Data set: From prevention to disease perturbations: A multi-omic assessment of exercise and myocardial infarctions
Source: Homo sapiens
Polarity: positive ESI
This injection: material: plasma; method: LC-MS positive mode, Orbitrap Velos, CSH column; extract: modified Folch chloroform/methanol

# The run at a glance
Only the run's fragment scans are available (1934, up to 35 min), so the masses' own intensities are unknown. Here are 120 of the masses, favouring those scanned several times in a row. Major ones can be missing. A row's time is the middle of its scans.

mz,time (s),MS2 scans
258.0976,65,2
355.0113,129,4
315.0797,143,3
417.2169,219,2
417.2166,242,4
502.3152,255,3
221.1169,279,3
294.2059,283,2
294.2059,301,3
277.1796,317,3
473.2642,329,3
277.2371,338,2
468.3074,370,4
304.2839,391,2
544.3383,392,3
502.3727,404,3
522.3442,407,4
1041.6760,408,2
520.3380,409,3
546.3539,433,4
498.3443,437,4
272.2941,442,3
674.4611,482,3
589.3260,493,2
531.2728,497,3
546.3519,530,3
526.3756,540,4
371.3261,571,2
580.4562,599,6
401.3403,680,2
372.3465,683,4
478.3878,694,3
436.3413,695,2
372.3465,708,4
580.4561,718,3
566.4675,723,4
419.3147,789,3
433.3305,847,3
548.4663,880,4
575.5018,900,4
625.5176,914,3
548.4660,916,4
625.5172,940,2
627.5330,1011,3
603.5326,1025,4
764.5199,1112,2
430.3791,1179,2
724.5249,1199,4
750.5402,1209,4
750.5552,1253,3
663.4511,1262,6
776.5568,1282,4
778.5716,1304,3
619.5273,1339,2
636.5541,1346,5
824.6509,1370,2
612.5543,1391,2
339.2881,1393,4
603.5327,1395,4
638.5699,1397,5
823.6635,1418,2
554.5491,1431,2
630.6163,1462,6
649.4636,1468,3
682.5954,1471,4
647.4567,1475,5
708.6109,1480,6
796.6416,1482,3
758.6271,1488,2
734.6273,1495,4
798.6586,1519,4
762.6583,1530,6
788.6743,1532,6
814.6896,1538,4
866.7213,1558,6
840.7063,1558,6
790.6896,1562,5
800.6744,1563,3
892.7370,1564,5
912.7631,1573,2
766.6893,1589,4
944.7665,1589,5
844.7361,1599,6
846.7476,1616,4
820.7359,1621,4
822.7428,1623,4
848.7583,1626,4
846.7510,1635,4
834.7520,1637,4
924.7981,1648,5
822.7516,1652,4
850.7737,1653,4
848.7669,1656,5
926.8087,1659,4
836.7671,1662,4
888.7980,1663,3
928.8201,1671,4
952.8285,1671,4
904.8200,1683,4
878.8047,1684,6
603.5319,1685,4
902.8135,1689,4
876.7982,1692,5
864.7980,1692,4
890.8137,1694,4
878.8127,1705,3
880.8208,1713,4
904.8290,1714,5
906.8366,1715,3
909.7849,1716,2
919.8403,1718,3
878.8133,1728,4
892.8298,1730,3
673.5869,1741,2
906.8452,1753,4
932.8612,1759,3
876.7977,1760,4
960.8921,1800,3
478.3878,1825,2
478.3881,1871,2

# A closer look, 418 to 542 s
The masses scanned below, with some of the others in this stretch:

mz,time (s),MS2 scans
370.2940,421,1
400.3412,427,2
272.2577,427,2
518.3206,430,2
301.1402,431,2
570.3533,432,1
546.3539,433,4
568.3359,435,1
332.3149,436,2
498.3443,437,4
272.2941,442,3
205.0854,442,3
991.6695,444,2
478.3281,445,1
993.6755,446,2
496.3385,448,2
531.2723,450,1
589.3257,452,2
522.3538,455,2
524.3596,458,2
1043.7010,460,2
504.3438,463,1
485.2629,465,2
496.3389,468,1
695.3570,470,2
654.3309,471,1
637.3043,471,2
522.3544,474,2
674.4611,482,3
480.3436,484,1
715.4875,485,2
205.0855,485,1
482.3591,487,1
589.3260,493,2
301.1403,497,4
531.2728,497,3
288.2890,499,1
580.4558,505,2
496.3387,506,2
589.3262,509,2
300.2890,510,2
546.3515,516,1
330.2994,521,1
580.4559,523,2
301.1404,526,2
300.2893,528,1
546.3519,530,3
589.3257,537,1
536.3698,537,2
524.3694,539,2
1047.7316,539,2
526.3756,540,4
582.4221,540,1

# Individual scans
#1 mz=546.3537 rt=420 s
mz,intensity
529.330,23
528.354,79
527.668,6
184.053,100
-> Best ion formula, uncertain: C28H53NO7P+. Estimated probability 0.70. Class: Glycerophospholipids. This scan alone may not settle the call.
Fragment ions: 529.330 C28H50O7P+

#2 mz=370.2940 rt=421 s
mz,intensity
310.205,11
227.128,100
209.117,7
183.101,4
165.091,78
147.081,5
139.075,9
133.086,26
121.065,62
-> C21H40NO4+; most likely C21H36O4 as [M+NH4]+. No structure assigned. Estimated probability 0.96. Class: Phenol ethers.
Candidates for C21H36O4 [M+NH4]+, with the chance of each: CCCCCCC(C)(C)c1ccc(OCCOCCOCCO)cc1, p=0.29 | something else, p=0.71
Fragment ions: 227.128 C12H19O4+ | 183.101 C10H15O3+ | 165.091 C10H13O2+ | 147.081 C10H11O+ | 139.075 C8H11O2+ | 121.065 C8H9O+

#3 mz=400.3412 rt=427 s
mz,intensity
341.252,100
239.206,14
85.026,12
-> Ion formula C23H46NO4+; adduct and structure open. Much of the strong signal is not assigned to this ion.

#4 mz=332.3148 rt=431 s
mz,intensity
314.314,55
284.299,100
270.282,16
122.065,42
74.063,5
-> Best ion formula, uncertain: C19H42NO3+. This scan alone may not settle the call.

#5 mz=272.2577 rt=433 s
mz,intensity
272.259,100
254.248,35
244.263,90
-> C16H34NO2+; most likely C16H33NO2 as [M+H]+. No structure assigned. Estimated probability 0.84.
Fragment ions: 272.259 precursor | 254.248 C16H32NO+ | 244.263 C15H34NO+

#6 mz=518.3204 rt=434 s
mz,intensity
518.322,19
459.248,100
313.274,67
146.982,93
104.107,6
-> Tentatively the lipid LPC 16:0 (C24H50NO7P, [M+Na]+). Estimated probability 0.64.
Fragment ions: 518.322 precursor | 459.248 C21H41NaO7P+ | 313.274 C19H37O3+ | 146.982 C2H5NaO4P+ | 104.107 C5H14NO+

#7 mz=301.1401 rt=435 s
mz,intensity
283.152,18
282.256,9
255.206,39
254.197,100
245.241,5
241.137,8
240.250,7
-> Ion formula C16H22NaO4+; adduct and structure open. This scan alone may not settle the call.

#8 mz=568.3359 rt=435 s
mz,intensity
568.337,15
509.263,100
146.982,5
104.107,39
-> C28H52NNaO7P+; most likely C28H52NO7P as [M+Na]+. No structure assigned. Estimated probability 0.92. Class: Glycerophospholipids.
Fragment ions: 568.337 precursor | 509.263 C25H43NaO7P+ | 146.982 C2H5NaO4P+ | 104.107 C5H14NO+

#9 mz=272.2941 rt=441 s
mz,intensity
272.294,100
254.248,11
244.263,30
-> Ion formula C17H38NO+; adduct and structure open. Estimated probability 0.93.
Fragment ions: 272.294 precursor | 244.263 C15H34NO+

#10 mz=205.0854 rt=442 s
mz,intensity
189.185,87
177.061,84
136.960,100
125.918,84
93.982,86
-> Best ion formula, uncertain: C12H13O3+. This scan alone may not settle the call.

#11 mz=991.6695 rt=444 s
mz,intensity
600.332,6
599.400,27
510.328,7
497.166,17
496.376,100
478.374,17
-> Ion formula C48H101N2O14P2+; adduct and structure open. This scan alone may not settle the call. Estimated probability 0.96.

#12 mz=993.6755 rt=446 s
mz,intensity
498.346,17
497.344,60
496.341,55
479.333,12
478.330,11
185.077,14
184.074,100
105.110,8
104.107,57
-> Best ion formula, uncertain: C48H101N2O14P2+. The selected precursor is its M+2 isotope peak. Estimated probability 0.86.

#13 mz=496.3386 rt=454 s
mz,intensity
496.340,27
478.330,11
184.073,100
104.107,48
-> lysophosphatidylcholine; LPC 16:0; C24H50NO7P; [M+H]+.
Fragment ions: 496.340 precursor | 478.330 C24H49NO6P+ | 184.073 C5H15NO4P+ | 104.107 C5H14NO+

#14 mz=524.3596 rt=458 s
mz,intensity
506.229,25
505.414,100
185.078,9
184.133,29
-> Best ion formula, uncertain: C26H53NO7P+. The selected precursor is its M+2 isotope peak.

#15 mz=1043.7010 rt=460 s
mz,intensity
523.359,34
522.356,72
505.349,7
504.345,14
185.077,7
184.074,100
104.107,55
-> Ion formula C52H105N2O14P2+; adduct and structure open. Estimated probability 0.99. Class: Glycerophospholipids.
Fragment ions: 184.074 C5H15NO4P+ | 104.107 C5H14NO+

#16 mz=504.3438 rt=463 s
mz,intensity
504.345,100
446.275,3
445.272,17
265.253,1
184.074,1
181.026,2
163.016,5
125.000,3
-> Ion formula C26H51NO6P+; adduct and structure open. Estimated probability 0.98. Class: Glycerophospholipids.
Fragment ions: 504.345 precursor | 445.272 C23H42O6P+ | 265.253 C18H33O+ | 184.074 C5H15NO4P+ | 181.026 C5H10O5P+ | 163.016 C5H8O4P+ | 125.000 C2H6O4P+

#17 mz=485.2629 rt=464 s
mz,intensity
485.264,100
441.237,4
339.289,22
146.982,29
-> C23H43NaO7P+; most likely C23H43O7P as [M+Na]+. No structure assigned. Estimated probability 0.95. Class: Glycerophospholipids.
Candidates for C23H43O7P [M+Na]+, with the chance of each: CCCCCCCCC=CCCCCCCCC(=O)OCC(O)COP1(=O)OCCO1 (in silico), p=0.17 | C=COP(=O)(O)OCC(O)COC(=O)CCCCCCCC=CCCCCCCCC (in silico), p=0.03 | something else, p=0.80
Fragment ions: 485.264 precursor | 441.237 C21H39NaO6P+ | 339.289 C21H39O3+ | 146.982 C2H5NaO4P+

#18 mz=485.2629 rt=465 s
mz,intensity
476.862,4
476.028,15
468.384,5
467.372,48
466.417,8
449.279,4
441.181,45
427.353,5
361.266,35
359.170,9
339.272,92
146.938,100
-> Ion formula C23H43NaO7P+; adduct and structure open. This scan alone may not settle the call.

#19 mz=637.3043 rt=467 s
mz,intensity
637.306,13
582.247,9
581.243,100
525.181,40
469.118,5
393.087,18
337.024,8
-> Best ion formula, uncertain: C33H51O8P2+. Estimated probability 0.58.
Candidates for C33H50O8P2 [M+H]+, with the chance of each: CC(C)(C)c1ccc(OP2(=O)OCC3(CO2)COP(=O)(Oc2ccc(C(C)(C)C)cc2C(C)(C)C)OC3)c(C(C)(C)C)c1, p=0.47 | something else, p=0.53
Fragment ions: 637.306 precursor | 581.243 C29H43O8P2+ | 525.181 C25H35O8P2+ | 469.118 C21H27O8P2+ | 393.087 C15H23O8P2+ | 337.024 C11H15O8P2+

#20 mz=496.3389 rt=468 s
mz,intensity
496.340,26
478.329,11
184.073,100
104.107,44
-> lysophosphatidylcholine; LPC 16:0; C24H50NO7P; [M+H]+.
Fragment ions: 496.340 precursor | 478.329 C24H49NO6P+ | 184.073 C5H15NO4P+ | 104.107 C5H14NO+

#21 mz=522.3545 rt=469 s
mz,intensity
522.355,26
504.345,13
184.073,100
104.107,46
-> Lipid: LPC 18:1 (C26H52NO7P, [M+H]+).
Fragment ions: 522.355 precursor | 504.345 C26H51NO6P+ | 184.073 C5H15NO4P+ | 104.107 C5H14NO+

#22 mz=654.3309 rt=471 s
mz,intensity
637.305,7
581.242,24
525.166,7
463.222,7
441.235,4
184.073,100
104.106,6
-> By mass alone: 104.106 C5H14NO+. No formula scored well. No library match.

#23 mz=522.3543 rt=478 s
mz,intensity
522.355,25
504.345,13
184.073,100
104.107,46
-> lysophosphatidylcholine; LPC 18:1; C26H52NO7P; [M+H]+.
Fragment ions: 522.355 precursor | 504.345 C26H51NO6P+ | 184.073 C5H15NO4P+ | 104.107 C5H14NO+

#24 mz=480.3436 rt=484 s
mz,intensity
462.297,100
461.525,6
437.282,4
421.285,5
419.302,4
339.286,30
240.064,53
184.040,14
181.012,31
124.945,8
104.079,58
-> Best ion formula, uncertain: C24H51NO6P+. This scan alone may not settle the call.

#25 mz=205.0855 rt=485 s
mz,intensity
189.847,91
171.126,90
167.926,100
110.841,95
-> Best ion formula, uncertain: C12H13O3+.

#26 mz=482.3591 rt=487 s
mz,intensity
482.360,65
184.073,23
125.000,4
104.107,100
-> Likely the lipid LPC O-16:0 (C24H52NO6P, [M+H]+). Estimated probability 0.84.
Fragment ions: 482.360 precursor | 184.073 C5H15NO4P+ | 125.000 C2H6O4P+ | 104.107 C5H14NO+

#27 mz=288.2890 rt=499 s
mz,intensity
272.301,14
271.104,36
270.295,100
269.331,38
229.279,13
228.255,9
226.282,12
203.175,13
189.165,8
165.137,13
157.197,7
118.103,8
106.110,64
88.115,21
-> Best ion formula, uncertain: C17H38NO2+.

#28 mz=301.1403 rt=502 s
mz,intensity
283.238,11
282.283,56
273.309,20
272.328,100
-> Best ion formula, uncertain: C16H22NaO4+. Much of the strong signal is not assigned to this ion.

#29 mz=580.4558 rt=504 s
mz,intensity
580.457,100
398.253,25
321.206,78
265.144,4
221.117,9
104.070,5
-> The ion is best explained as C34H62NO6+.
Fragment ions: 580.457 precursor | 398.253 C21H36NO6+ | 321.206 C19H29O4+ | 265.144 C15H21O4+ | 221.117 C13H17O3+

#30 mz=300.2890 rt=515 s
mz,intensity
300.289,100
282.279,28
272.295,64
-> C18H38NO2+; most likely C18H37NO2 as [M+H]+. No structure assigned. Estimated probability 0.77.
Fragment ions: 300.289 precursor | 282.279 C18H36NO+ | 272.295 C17H38NO+

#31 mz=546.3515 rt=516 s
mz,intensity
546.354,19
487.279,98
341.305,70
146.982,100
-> Likely the lipid LPC 18:0 (C26H54NO7P, [M+Na]+). Estimated probability 0.74.
Fragment ions: 546.354 precursor | 487.279 C23H45NaO7P+ | 341.305 C21H41O3+ | 146.982 C2H5NaO4P+

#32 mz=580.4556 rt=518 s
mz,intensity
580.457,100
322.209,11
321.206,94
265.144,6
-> Candidate ion formulas, none certain: C34H62NO6+, score 0.88. Assuming C34H62NO6+: fragment formulas: 321.206 C19H29O4+, 265.144 C15H21O4+. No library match.

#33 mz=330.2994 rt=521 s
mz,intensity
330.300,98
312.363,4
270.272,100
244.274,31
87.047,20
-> Ion formula C19H40NO3+; adduct and structure open. This scan alone may not settle the call.

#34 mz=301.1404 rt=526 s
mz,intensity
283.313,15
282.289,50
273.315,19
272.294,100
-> Ion formula C16H22NaO4+; adduct and structure open. Another ion of the same compound would help confirm this. Much of the strong signal is not assigned to this ion.

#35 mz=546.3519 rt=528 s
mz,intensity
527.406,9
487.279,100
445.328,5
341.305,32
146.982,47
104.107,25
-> LPC 18:0, C26H54NO7P, [M+Na]+ (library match). Belongs to lysophosphatidylcholine.
Fragment ions: 487.279 C23H45NaO7P+ | 341.305 C21H41O3+ | 146.982 C2H5NaO4P+ | 104.107 C5H14NO+

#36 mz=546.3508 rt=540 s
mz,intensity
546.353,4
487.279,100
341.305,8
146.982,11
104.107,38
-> LPC 18:0, C26H54NO7P, [M+Na]+ (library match). (lysophosphatidylcholine).
Fragment ions: 546.353 precursor | 487.279 C23H45NaO7P+ | 341.305 C21H41O3+ | 146.982 C2H5NaO4P+ | 104.107 C5H14NO+

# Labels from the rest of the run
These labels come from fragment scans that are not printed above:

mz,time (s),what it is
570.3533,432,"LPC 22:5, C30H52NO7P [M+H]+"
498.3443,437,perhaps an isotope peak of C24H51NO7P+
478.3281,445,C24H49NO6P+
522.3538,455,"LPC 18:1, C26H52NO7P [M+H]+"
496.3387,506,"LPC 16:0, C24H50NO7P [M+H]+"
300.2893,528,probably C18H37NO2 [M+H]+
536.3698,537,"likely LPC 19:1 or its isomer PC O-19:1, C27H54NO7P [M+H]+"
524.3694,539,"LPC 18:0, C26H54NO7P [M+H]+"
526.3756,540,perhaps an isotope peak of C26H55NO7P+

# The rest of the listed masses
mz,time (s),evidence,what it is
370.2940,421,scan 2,"probably C21H36O4 [M+NH4]+, in a PEG-type series, so probably a contaminant"
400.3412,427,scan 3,probably C23H46NO4+ (the spectrum may be mixed)
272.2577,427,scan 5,probably C16H33NO2 [M+H]+
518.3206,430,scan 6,"tentatively LPC 16:0, C24H50NO7P [M+Na]+"
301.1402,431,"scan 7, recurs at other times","probably C16H22NaO4+ (perhaps background, or a peak's tail)"
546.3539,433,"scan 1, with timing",probably [M+H]+ of the molecule that gives 568.3359 (C28H52NO7P)
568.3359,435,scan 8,probably C28H52NO7P [M+Na]+
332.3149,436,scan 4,tentatively C19H42NO3+
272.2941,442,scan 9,C17H38NO+
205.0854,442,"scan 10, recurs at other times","tentatively C12H13O3+ (perhaps background, or a peak's tail)"
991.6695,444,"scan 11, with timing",probably [2M+H]+ of the molecule that gives 496.3385 (LPC 16:0)
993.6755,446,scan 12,perhaps an isotope peak of C48H101N2O14P2+
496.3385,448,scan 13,"LPC 16:0, C24H50NO7P [M+H]+"
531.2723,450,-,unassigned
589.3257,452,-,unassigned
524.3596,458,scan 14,perhaps an isotope peak of C26H53NO7P+
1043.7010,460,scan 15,C52H105N2O14P2+
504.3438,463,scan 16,C26H51NO6P+
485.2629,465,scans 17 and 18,probably C23H43O7P [M+Na]+
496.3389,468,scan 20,"LPC 16:0, C24H50NO7P [M+H]+"
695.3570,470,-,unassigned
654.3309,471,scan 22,unassigned
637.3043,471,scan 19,tentatively C33H51O8P2+
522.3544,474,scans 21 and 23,"LPC 18:1, C26H52NO7P [M+H]+"
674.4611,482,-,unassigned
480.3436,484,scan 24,tentatively C24H51NO6P+
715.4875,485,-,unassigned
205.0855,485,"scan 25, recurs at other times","tentatively C12H13O3+ (perhaps background, or a peak's tail)"
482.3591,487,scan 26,"likely LPC O-16:0, C24H52NO6P [M+H]+"
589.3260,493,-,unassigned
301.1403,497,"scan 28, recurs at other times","tentatively C16H22NaO4+ (the spectrum may be mixed) (perhaps background, or a peak's tail)"
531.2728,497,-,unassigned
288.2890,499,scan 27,tentatively C17H38NO2+
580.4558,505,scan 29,C34H62NO6+
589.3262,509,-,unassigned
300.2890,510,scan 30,probably C18H37NO2 [M+H]+
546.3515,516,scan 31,"likely LPC 18:0, C26H54NO7P [M+Na]+"
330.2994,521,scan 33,probably C19H40NO3+
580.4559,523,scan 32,unassigned
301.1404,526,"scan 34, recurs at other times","probably C16H22NaO4+ (the spectrum may be mixed) (perhaps background, or a peak's tail)"
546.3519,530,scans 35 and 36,"putatively LPC 18:0, C26H54NO7P [M+Na]+"
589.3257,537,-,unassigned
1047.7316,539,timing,probably [2M+H]+ of the molecule that gives 524.3694 (LPC 18:0)
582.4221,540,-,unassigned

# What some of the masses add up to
- At 435 s, 2 masses probably come from one molecule, C28H52NO7P: 568.3359 [M+Na]+ and 546.3539 [M+H]+.
- At 448 s, 2 masses probably come from one molecule, LPC 16:0 (C24H50NO7P): 496.3385 [M+H]+ and 991.6695 [2M+H]+.
- At 539 s, 2 masses probably come from one molecule, LPC 18:0 (C26H54NO7P): 524.3694 [M+H]+ and 1047.7316 [2M+H]+.